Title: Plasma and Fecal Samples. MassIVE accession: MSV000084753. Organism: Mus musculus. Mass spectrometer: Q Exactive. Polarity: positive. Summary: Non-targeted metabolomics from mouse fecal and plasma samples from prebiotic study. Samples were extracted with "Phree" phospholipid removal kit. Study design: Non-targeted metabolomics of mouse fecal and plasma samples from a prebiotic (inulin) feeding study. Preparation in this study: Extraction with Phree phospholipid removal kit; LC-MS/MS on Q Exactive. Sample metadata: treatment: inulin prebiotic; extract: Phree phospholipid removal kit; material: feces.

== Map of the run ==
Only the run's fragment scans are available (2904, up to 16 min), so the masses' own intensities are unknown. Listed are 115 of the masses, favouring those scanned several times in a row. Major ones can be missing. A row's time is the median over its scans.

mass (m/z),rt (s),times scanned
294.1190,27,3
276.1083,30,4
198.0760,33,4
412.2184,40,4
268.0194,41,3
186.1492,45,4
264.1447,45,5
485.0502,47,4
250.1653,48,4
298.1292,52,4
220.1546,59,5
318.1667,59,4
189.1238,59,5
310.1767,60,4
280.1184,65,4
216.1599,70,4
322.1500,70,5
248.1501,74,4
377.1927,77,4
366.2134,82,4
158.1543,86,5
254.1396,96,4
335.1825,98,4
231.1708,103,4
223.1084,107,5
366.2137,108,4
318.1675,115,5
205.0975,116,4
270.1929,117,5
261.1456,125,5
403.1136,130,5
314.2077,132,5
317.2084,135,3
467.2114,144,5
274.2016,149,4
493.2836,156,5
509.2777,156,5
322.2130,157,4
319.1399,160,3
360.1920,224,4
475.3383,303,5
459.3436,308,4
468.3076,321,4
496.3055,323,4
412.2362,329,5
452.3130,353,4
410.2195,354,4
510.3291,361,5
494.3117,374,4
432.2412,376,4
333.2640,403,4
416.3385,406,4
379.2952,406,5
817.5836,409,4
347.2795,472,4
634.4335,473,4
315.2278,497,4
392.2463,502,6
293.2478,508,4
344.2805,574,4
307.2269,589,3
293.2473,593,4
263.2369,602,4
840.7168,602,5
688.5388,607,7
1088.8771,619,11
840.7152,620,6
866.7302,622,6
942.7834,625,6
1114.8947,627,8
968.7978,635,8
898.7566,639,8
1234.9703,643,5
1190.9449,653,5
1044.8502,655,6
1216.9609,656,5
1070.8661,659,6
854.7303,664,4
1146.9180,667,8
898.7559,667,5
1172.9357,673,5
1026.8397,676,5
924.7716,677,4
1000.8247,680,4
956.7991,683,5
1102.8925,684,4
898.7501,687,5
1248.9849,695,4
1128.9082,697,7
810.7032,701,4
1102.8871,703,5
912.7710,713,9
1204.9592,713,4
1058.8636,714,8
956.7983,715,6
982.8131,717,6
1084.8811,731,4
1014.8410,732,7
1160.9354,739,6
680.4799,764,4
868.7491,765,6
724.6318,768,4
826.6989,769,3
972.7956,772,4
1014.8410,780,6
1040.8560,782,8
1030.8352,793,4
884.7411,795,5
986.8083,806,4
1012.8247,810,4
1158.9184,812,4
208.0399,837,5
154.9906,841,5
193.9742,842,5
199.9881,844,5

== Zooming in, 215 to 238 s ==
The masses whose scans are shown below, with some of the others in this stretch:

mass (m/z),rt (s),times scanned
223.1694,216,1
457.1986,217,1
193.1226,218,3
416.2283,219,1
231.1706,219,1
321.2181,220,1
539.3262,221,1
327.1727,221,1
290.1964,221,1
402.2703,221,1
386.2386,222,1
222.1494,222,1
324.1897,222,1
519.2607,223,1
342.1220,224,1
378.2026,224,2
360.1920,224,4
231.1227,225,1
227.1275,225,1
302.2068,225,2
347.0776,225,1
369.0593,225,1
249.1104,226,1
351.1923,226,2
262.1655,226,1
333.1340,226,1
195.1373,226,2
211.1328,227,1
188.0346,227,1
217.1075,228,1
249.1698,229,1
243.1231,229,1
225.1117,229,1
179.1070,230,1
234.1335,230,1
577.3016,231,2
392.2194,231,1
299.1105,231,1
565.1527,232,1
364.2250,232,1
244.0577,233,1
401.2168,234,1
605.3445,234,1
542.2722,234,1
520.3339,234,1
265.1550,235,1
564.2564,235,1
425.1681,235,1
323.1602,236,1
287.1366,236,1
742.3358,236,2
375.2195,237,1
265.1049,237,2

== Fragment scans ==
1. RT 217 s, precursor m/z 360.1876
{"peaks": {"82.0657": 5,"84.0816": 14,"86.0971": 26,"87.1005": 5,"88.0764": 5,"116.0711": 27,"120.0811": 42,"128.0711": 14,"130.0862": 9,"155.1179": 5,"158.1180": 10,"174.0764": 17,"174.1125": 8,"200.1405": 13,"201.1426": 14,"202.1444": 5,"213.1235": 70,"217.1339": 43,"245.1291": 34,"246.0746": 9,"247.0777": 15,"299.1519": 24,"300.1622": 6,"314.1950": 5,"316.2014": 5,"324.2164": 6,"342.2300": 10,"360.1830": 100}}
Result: Fragments with one fitting formula: 158.1180 C8H16NO2+, 128.0711 C6H10NO2+, 120.0811 C8H10N+, 116.0711 C5H10NO2+, 88.0764 C4H10NO+, 86.0971 C5H12N+, 84.0816 C5H10N+, 82.0657 C5H8N+. Often a marker: 120.0811 (phenylalanine immonium), 84.0816 (lysine or pipecolate immonium); isomers are possible.

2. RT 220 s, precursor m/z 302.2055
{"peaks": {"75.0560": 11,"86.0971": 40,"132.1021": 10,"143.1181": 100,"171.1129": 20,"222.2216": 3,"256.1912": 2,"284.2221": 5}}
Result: C14H28N3O4+; most likely C14H27N3O4 as [M+H]+. No structure assigned. Confidence 0.98.
Peak formulas, by exact mass: 171.1129 C8H15N2O2+; 143.1181 C7H15N2O+; 132.1021 C6H14NO2+; 86.0971 C5H12N+; 75.0560 C2H7N2O+
Structure candidates for C14H27N3O4 [M+H]+, most likely first: Gly-Ile-Ile, CCC(C)C(NC(=O)C(NC(=O)CN)C(C)CC)C(=O)O (0.17); Gly-Leu-Ile, CCC(C)C(NC(=O)C(CC(C)C)NC(=O)CN)C(=O)O (0.05); Gly-Ile-Leu, CCC(C)C(NC(=O)CN)C(=O)NC(CC(C)C)C(=O)O (0.04); other (0.74)

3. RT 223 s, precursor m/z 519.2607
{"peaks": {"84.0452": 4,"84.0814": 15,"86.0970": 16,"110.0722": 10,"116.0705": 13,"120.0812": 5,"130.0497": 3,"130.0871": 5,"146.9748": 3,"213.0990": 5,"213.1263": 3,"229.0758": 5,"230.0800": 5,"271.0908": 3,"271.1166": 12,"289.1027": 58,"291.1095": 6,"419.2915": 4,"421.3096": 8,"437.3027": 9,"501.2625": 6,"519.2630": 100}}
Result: Fragments with one fitting formula: 130.0871 C6H12NO2+, 130.0497 C5H8NO3+, 120.0812 C8H10N+, 116.0705 C5H10NO2+, 86.0970 C5H12N+, 84.0814 C5H10N+, 84.0452 C4H6NO+. Often a marker: 86.0970 (leucine or isoleucine immonium), 84.0814 (lysine or pipecolate immonium); isomers are possible.

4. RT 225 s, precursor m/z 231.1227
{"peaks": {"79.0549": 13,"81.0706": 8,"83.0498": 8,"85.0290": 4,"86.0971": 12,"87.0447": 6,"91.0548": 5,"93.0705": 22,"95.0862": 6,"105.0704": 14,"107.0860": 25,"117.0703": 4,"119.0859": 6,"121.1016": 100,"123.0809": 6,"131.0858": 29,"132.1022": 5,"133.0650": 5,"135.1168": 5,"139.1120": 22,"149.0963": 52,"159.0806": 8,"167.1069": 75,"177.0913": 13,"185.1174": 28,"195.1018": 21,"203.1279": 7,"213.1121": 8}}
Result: Formula C11H18O5 ([M+H]+), rings plus double bonds: 3. No structure assigned.
Peak formulas, by exact mass: 213.1121 C11H17O4+ (H2O lost); 203.1279 C10H19O4+ (CO lost); 195.1018 C11H15O3+ (2 H2O lost); 185.1174 C10H17O3+ (CH2O2 lost); 177.0913 C11H13O2+ (3 H2O lost); 167.1069 C10H15O2+ (CH2O2 + H2O lost); 159.0806 C11H11O+; 149.0963 C10H13O+; 139.1120 C9H15O+ (C2H4O4 lost); 135.1168 C10H15+ (CH4O5 lost); 133.0650 C9H9O+; 131.0858 C10H11+; 123.0809 C8H11O+; 121.1016 C9H13+; 119.0859 C9H11+; 107.0860 C8H11+; 105.0704 C8H9+; 95.0862 C7H11+; 93.0705 C7H9+; 91.0548 C7H7+; 87.0447 C4H7O2+; 85.0290 C4H5O2+; 83.0498 C5H7O+; 81.0706 C6H9+; 79.0549 C6H7+

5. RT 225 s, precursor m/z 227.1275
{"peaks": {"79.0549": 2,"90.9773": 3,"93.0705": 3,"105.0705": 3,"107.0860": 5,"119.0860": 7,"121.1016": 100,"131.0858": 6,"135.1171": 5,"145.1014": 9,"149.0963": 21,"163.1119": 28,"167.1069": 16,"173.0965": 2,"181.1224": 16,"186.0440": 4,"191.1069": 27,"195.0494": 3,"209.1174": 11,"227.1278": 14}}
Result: The ion is C12H19O4+. Confidence 1.00.
Peak formulas, by exact mass: 227.1278 C12H19O4+ (precursor); 209.1174 C12H17O3+ (H2O lost); 191.1069 C12H15O2+ (2 H2O lost); 181.1224 C11H17O2+ (CH2O2 lost); 167.1069 C10H15O2+ (C2H4O2 lost); 163.1119 C11H15O+ (CH2O2 + H2O lost); 149.0963 C10H13O+ (C2H6O3 lost); 145.1014 C11H13+; 135.1171 C10H15+ (C2H4O4 lost); 131.0858 C10H11+; 121.1016 C9H13+; 119.0860 C9H11+; 107.0860 C8H11+

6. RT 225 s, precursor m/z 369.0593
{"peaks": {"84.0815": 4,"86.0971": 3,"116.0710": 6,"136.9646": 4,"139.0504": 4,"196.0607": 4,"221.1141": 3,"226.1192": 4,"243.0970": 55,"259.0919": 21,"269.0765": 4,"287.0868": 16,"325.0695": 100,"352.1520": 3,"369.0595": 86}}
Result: Losses from the precursor: CO2 to 325.0695. Fragments with one fitting formula: 116.0710 C5H10NO2+. Tentative formulas, best first: C11H17N2O10S+ 0.13.

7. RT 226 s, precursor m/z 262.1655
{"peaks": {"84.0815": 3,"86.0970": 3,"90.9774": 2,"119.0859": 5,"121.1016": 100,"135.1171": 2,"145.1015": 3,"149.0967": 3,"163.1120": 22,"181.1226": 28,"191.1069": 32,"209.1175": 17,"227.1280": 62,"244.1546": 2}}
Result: The ion is C12H24NO5+. Confidence 1.00.
Peak formulas, by exact mass: 227.1280 C12H19O4+ (H2O + NH3 lost); 209.1175 C12H17O3+ (2 H2O + NH3 lost); 191.1069 C12H15O2+; 181.1226 C11H17O2+; 163.1120 C11H15O+; 121.1016 C9H13+; 119.0859 C9H11+

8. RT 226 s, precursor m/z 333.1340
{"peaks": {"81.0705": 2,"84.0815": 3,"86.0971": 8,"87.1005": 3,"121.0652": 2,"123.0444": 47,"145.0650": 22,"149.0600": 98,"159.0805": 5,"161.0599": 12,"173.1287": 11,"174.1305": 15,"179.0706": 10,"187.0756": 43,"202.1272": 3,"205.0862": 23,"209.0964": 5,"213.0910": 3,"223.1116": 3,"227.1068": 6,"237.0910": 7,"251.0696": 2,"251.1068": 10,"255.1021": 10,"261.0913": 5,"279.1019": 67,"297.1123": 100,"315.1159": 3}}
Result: The ion is C18H21O6+. Confidence 1.00.
Peak formulas, by exact mass: 297.1123 C18H17O4+ (2 H2O lost); 279.1019 C18H15O3+ (3 H2O lost); 261.0913 C18H13O2+; 255.1021 C16H15O3+ (C2H6O3 lost); 251.1068 C17H15O2+; 237.0910 C16H13O2+; 227.1068 C15H15O2+; 209.0964 C15H13O+; 205.0862 C12H13O3+; 187.0756 C12H11O2+; 179.0706 C10H11O3+; 161.0599 C10H9O2+; 159.0805 C11H11O+; 149.0600 C9H9O2+; 145.0650 C10H9O+; 123.0444 C7H7O2+

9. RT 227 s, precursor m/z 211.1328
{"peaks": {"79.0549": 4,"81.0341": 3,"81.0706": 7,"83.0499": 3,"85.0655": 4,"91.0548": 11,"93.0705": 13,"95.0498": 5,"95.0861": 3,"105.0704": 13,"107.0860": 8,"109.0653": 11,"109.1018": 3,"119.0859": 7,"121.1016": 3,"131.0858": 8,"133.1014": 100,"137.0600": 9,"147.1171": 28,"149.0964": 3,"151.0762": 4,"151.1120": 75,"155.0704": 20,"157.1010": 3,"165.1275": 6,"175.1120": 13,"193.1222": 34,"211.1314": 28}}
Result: Putatively Jasmonic acid (C12H18O3, [M+H]+): CCC=CCC1C(=O)CCC1CC(=O)O. Compound class: Lipids and lipid-like molecules / Fatty Acyls.
Peak formulas, by exact mass: 211.1314 C12H19O3+ (precursor); 193.1222 C12H17O2+ (H2O lost); 175.1120 C12H15O+ (2 H2O lost); 165.1275 C11H17O+ (CH2O2 lost); 157.1010 C12H13+ (3 H2O lost); 155.0704 C8H11O3+ (C4H8 lost); 151.1120 C10H15O+ (C2H4O2 lost); 151.0762 C9H11O2+ (C3H8O lost); 149.0964 C10H13O+ (C2H6O2 lost); 147.1171 C11H15+ (CH2O2 + H2O lost); 137.0600 C8H9O2+ (C4H10O lost); 133.1014 C10H13+ (C2H6O3 lost); 131.0858 C10H11+; 121.1016 C9H13+ (C3H6O3 lost); 119.0859 C9H11+ (C3H8O3 lost); 109.1018 C8H13+; 109.0653 C7H9O+; 107.0860 C8H11+; 105.0704 C8H9+; 95.0861 C7H11+; 95.0498 C6H7O+; 93.0705 C7H9+; 91.0548 C7H7+; 85.0655 C5H9O+; 83.0499 C5H7O+; 81.0706 C6H9+; 79.0549 C6H7+

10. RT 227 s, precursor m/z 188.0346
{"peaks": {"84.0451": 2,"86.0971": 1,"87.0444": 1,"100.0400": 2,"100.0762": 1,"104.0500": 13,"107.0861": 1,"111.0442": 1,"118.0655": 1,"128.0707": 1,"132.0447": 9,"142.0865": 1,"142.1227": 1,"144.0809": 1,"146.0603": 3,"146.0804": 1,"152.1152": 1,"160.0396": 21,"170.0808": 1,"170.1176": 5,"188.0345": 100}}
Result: C10H6NO3+; most likely C10H5NO3 as [M+H]+. No structure assigned. Confidence 0.78.
Peak formulas, by exact mass: 188.0345 C10H6NO3+ (precursor); 160.0396 C9H6NO2+ (CO lost); 132.0447 C8H6NO+ (C2O2 lost); 104.0500 C7H6N+ (C3O3 lost)

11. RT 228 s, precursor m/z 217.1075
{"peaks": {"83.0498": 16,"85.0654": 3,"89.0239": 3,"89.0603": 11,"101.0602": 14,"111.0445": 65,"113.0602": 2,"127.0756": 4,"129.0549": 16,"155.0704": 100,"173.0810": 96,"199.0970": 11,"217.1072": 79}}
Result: The ion is C10H17O5+. Confidence 0.99.
Peak formulas, by exact mass: 217.1072 C10H17O5+ (precursor); 199.0970 C10H15O4+ (H2O lost); 173.0810 C8H13O4+ (C2H4O lost); 155.0704 C8H11O3+ (C2H6O2 lost); 129.0549 C6H9O3+ (C4H8O2 lost); 127.0756 C7H11O2+ (C3H6O3 lost); 111.0445 C6H7O2+; 101.0602 C5H9O2+; 89.0603 C4H9O2+; 83.0498 C5H7O+

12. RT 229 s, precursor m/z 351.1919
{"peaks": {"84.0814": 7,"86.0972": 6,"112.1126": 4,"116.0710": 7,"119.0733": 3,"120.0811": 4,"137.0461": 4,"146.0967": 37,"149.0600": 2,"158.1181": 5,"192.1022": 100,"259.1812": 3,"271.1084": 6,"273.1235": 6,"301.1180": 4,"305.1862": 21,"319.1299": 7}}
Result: C18H27N2O5+; most likely C18H26N2O5 as [M+H]+. No structure assigned. Confidence 0.95. Class: Carboxylic acids and derivatives.
Peak formulas, by exact mass: 305.1862 C17H25N2O3+ (CH2O2 lost); 273.1235 C15H17N2O3+; 271.1084 C15H15N2O3+; 192.1022 C11H14NO2+; 158.1181 C8H16NO2+; 146.0967 C10H12N+; 120.0811 C8H10N+; 116.0710 C5H10NO2+; 86.0972 C5H12N+; 84.0814 C5H10N+
Structure candidates for C18H26N2O5 [M+H]+, most likely first: CC(C)CC(NC(=O)C(C)NC(Cc1ccccc1)C(=O)O)C(=O)O (in silico) (0.07); CCC(C)C(NC(=O)C(C)NC(Cc1ccccc1)C(=O)O)C(=O)O (in silico) (0.06); other (0.87)

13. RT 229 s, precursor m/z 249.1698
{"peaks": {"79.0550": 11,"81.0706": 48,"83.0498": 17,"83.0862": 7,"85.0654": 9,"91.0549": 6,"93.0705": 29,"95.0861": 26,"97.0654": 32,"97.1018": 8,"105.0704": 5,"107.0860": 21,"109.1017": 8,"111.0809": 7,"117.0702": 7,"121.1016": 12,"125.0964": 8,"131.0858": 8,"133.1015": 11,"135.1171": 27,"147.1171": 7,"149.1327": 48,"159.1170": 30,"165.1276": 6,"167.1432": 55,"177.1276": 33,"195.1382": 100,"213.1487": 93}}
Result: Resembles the [M+H]+ spectrum of FA 13:1;O3 (m/z 261.1697); the precursor differs by -C. That gives C12H24O5 ([M+H]+). Treat the relationship as a lead only.
Peak formulas, by exact mass: 213.1487 C12H21O3+ (2 H2O lost); 195.1382 C12H19O2+ (3 H2O lost); 177.1276 C12H17O+; 167.1432 C11H19O+; 165.1276 C11H17O+; 159.1170 C12H15+; 149.1327 C11H17+; 147.1171 C11H15+; 135.1171 C10H15+; 131.0858 C10H11+; 125.0964 C8H13O+; 117.0702 C9H9+; 111.0809 C7H11O+; 107.0860 C8H11+; 105.0704 C8H9+; 95.0861 C7H11+; 93.0705 C7H9+; 91.0549 C7H7+; 83.0862 C6H11+; 83.0498 C5H7O+; 81.0706 C6H9+; 79.0550 C6H7+

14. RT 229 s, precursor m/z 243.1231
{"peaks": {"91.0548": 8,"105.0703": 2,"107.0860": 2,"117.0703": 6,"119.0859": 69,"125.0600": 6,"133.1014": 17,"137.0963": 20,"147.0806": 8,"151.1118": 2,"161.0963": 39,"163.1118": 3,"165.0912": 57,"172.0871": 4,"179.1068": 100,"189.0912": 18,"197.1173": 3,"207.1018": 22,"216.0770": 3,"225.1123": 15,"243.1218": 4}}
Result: C12H19O5+; most likely C12H18O5 as [M+H]+. No structure assigned. Confidence 0.89.
Peak formulas, by exact mass: 243.1218 C12H19O5+ (precursor); 225.1123 C12H17O4+ (H2O lost); 207.1018 C12H15O3+ (2 H2O lost); 189.0912 C12H13O2+ (3 H2O lost); 179.1068 C11H15O2+ (CH2O2 + H2O lost); 165.0912 C10H13O2+ (C2H6O3 lost); 161.0963 C11H13O+; 147.0806 C10H11O+; 137.0963 C9H13O+; 133.1014 C10H13+; 125.0600 C7H9O2+; 119.0859 C9H11+; 117.0703 C9H9+; 91.0548 C7H7+

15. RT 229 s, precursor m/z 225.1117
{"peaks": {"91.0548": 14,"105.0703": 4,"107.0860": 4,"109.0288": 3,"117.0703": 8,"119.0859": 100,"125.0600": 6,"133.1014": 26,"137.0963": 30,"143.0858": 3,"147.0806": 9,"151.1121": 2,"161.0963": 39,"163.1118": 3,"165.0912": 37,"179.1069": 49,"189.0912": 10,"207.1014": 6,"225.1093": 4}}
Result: Elutes with scan 14, and the two masses fit one molecule, C12H18O5, as [M+H]+ there and [M+H-H2O]+ here. So this ion is probably C12H17O4+.
Peak formulas, by exact mass: 207.1014 C12H15O3+ (H2O lost); 189.0912 C12H13O2+ (2 H2O lost); 179.1069 C11H15O2+ (CH2O2 lost); 165.0912 C10H13O2+ (C2H4O2 lost); 161.0963 C11H13O+ (CH2O2 + H2O lost); 147.0806 C10H11O+ (C2H6O3 lost); 137.0963 C9H13O+ (C3H4O3 lost); 133.1014 C10H13+ (C2H4O4 lost); 125.0600 C7H9O2+; 119.0859 C9H11+; 117.0703 C9H9+; 91.0548 C7H7+

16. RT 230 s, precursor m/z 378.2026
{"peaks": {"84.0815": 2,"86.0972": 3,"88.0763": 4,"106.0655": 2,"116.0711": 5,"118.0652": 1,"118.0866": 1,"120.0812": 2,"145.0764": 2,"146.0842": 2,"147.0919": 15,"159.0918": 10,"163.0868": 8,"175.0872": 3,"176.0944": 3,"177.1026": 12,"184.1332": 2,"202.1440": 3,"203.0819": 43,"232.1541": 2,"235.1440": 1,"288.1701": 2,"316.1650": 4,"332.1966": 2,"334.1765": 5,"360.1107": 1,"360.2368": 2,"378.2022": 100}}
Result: Best ion formula, uncertain: C19H28N3O5+. Another ion of the same compound would help confirm this. Confidence 0.51.
Peak formulas, by exact mass: 378.2022 C19H28N3O5+ (precursor); 334.1765 C17H24N3O4+ (C2H4O lost); 332.1966 C18H26N3O3+ (CH2O2 lost); 316.1650 C17H22N3O3+ (C2H6O2 lost); 203.0819 C11H11N2O2+; 202.1440 C10H20NO3+; 184.1332 C10H18NO2+; 177.1026 C10H13N2O+; 175.0872 C10H11N2O+; 163.0868 C9H11N2O+; 159.0918 C10H11N2+; 147.0919 C9H11N2+; 145.0764 C9H9N2+; 120.0812 C8H10N+; 116.0711 C5H10NO2+; 106.0655 C7H8N+; 88.0763 C4H10NO+; 86.0972 C5H12N+; 84.0815 C5H10N+

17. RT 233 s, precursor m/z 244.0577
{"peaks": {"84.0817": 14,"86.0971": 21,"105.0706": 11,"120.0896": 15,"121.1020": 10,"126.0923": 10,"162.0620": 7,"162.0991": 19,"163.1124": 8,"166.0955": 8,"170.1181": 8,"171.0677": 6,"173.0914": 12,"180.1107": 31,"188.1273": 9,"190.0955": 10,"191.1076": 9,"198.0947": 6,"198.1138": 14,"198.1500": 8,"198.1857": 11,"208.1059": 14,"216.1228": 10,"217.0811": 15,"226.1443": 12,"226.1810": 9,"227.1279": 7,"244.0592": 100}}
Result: The ion is C11H11NNaO4+. Another ion of the same compound would help confirm this.

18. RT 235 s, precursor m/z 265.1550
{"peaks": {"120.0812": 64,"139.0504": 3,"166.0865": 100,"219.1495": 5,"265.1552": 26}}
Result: Tentatively 2-(5-aminopentanoylamino)-3-phenylpropanoic acid, NCCCCC(=O)NC(Cc1ccccc1)C(=O)O or a related isomer (C14H20N2O3, [M+H]+). Confidence 0.51. Class: Carboxylic acids and derivatives.
Peak formulas, by exact mass: 265.1552 C14H21N2O3+ (precursor); 219.1495 C13H19N2O+ (CH2O2 lost); 166.0865 C9H12NO2+ (C5H9NO lost); 120.0812 C8H10N+
Structure candidates for C14H20N2O3 [M+H]+, most likely first: 2-(5-aminopentanoylamino)-3-phenylpropanoic acid, NCCCCC(=O)NC(Cc1ccccc1)C(=O)O (0.16); 2-(4-aminopentanoylamino)-3-phenylpropanoic acid, CC(N)CCC(=O)NC(Cc1ccccc1)C(=O)O (0.11); 2-[(4-amino-2-methylbutanoyl)amino]-3-phenylpropanoic acid, CC(CCN)C(=O)NC(Cc1ccccc1)C(=O)O (0.04); other (0.69)

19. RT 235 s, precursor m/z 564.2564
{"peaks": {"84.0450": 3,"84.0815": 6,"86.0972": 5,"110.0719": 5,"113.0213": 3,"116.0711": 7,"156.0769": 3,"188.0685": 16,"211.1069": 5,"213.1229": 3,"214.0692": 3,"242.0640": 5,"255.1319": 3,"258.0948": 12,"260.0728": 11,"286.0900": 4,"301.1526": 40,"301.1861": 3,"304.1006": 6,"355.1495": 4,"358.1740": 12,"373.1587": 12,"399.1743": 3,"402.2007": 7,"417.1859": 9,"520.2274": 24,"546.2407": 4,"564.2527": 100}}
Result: C25H39N3NaO10+; most likely C25H39N3O10 as [M+Na]+. No structure assigned. Another ion of the same compound would help confirm this. Confidence 0.82.
Peak formulas, by exact mass: 564.2527 C25H39N3NaO10+ (precursor); 546.2407 C25H37N3NaO9+ (H2O lost); 402.2007 C19H29N3NaO5+; 399.1743 C16H28N2NaO8+; 373.1587 C14H26N2NaO8+; 358.1740 C17H25N3NaO4+; 301.1526 C15H22N2NaO3+; 260.0728 C5H14N3O9+; 255.1319 C10H20N2NaO4+; 242.0640 C8H13NNaO6+; 214.0692 C7H13NNaO5+; 213.1229 C10H17N2O3+; 211.1069 C8H16N2NaO3+; 188.0685 C9H11NNaO2+; 156.0769 C6H10N3O2+; 116.0711 C5H10NO2+; 113.0213 C3H6NaO3+; 110.0719 C5H8N3+; 86.0972 C5H12N+; 84.0815 C5H10N+; 84.0450 C4H6NO+

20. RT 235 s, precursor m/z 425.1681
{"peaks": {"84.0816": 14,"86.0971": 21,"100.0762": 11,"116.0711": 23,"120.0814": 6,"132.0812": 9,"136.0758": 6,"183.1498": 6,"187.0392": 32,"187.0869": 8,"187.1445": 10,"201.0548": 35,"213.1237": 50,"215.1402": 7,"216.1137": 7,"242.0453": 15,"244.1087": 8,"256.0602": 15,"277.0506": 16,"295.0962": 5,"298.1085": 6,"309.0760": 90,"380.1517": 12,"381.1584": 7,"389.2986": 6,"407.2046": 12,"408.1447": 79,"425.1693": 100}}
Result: Tentative formulas, best first: C21H26N2NaO6+ 0.61. If right, neutral C21H26N2O6, [M+Na]+. Assuming C21H26N2NaO6+: peaks explained: 408.1447 C21H23NNaO6+, 309.0760 C18H13O5+, 298.1085 C17H16NO4+, 256.0602 C14H10NO4+, 242.0453 C13H8NO4+, 213.1237 C10H17N2O3+, 201.0548 C12H9O3+, 187.1445 C9H19N2O2+, 187.0869 C11H11N2O+, 187.0392 C11H7O3+, 183.1498 C10H19N2O+, 136.0758 C8H10NO+, 132.0812 C9H10N+, 120.0814 C8H10N+, 116.0711 C5H10NO2+, 100.0762 C5H10NO+, 86.0971 C5H12N+, 84.0816 C5H10N+.

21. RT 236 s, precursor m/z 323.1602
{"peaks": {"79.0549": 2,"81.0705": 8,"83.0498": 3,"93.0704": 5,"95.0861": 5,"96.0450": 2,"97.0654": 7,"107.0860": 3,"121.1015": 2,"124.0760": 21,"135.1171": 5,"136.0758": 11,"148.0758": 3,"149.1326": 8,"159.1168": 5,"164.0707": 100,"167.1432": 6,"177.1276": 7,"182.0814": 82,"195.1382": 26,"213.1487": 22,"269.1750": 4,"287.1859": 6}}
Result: Best ion formula, uncertain: C16H23N2O5+. A better scan would help confirm this. Confidence 0.64.
Peak formulas, by exact mass: 213.1487 C12H21O3+; 195.1382 C12H19O2+; 182.0814 C9H12NO3+; 177.1276 C12H17O+; 167.1432 C11H19O+; 164.0707 C9H10NO2+; 159.1168 C12H15+; 149.1326 C11H17+; 136.0758 C8H10NO+; 135.1171 C10H15+; 124.0760 C7H10NO+; 97.0654 C6H9O+; 95.0861 C7H11+; 93.0704 C7H9+; 81.0705 C6H9+

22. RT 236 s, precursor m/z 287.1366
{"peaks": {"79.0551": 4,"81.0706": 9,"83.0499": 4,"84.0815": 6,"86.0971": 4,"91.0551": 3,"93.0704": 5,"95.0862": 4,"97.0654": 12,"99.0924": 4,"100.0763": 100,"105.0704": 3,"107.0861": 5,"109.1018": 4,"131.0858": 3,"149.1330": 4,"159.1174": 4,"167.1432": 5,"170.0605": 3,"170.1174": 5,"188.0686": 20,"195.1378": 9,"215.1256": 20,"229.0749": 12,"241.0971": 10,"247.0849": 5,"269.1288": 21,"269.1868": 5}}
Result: Appears at about the same time as scan 18, and the two masses fit one molecule, C14H20N2O3, as [M+H]+ there and [M+Na]+ here. From this scan alone: Fragments with one fitting formula: 107.0861 C8H11+, 100.0763 C5H10NO+, 97.0654 C6H9O+, 93.0704 C7H9+, 84.0815 C5H10N+, 81.0706 C6H9+.

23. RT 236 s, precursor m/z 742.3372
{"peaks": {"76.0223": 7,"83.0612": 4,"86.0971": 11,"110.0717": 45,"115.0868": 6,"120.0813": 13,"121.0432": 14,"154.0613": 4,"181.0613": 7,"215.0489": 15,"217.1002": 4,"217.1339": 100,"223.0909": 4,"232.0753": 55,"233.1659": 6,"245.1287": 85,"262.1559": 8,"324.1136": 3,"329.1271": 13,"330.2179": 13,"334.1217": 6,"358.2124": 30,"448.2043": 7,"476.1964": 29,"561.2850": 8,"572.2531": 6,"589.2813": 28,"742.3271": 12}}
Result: Fragments with one fitting formula: 120.0813 C8H10N+, 115.0868 C5H11N2O+, 86.0971 C5H12N+.

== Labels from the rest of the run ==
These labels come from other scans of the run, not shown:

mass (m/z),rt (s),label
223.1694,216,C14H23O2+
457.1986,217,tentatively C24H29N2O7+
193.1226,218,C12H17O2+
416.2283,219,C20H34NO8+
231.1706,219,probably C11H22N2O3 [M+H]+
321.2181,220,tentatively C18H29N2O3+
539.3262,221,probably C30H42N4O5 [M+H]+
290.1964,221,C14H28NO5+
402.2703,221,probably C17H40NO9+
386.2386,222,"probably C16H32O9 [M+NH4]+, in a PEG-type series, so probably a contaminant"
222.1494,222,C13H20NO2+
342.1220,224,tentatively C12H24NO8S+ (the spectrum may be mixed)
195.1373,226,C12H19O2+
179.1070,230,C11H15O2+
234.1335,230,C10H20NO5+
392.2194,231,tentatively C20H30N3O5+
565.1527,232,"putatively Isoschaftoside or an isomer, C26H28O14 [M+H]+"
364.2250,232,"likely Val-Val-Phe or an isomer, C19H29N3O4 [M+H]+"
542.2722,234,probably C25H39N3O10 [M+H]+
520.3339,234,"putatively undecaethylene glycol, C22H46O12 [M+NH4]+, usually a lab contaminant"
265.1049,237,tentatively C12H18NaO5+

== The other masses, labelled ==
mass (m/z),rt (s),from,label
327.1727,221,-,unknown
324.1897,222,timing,probably [M+Na]+ of the molecule that gives 302.2068 (C14H27N3O4)
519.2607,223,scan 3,unknown
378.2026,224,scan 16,tentatively C19H28N3O5+
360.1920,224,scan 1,unknown
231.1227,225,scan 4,probably C11H18O5 [M+H]+
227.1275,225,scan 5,C12H19O4+
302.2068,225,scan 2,probably C14H27N3O4 [M+H]+
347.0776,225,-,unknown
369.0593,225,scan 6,unknown
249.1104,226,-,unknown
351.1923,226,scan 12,probably C18H26N2O5 [M+H]+
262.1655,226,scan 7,C12H24NO5+
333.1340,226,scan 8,C18H21O6+
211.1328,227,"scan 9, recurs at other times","putatively Jasmonic acid, C12H18O3 [M+H]+ (perhaps background, or a peak's tail)"
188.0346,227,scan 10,probably C10H5NO3 [M+H]+
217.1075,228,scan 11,C10H17O5+
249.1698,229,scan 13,probably C12H24O5 [M+H]+
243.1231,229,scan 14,probably C12H18O5 [M+H]+
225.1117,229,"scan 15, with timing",probably [M+H-H2O]+ of the molecule that gives 243.1231 (C12H18O5)
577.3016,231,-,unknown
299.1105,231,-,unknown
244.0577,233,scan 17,probably C11H11NNaO4+
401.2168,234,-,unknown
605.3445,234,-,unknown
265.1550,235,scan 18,"tentatively 2-(5-aminopentanoylamino)-3-phenylpropanoic acid or an isomer, C14H20N2O3 [M+H]+"
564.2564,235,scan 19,probably C25H39N3O10 [M+Na]+
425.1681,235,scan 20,unknown
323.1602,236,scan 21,tentatively C16H23N2O5+
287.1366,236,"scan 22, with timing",probably [M+Na]+ of the molecule that gives 265.1550 (C14H20N2O3)
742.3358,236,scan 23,unknown
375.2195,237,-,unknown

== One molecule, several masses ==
- At 225 s, 2 masses probably come from one molecule, C14H27N3O4: 302.2068 [M+H]+ and 324.1897 [M+Na]+.
- At 229 s, 2 masses probably come from one molecule, C12H18O5: 243.1231 [M+H]+ and 225.1117 [M+H-H2O]+.
- At 235 s, 2 masses probably come from one molecule, tentatively 2-(5-aminopentanoylamino)-3-phenylpropanoic acid or an isomer (C14H20N2O3): 265.1550 [M+H]+ and 287.1366 [M+Na]+.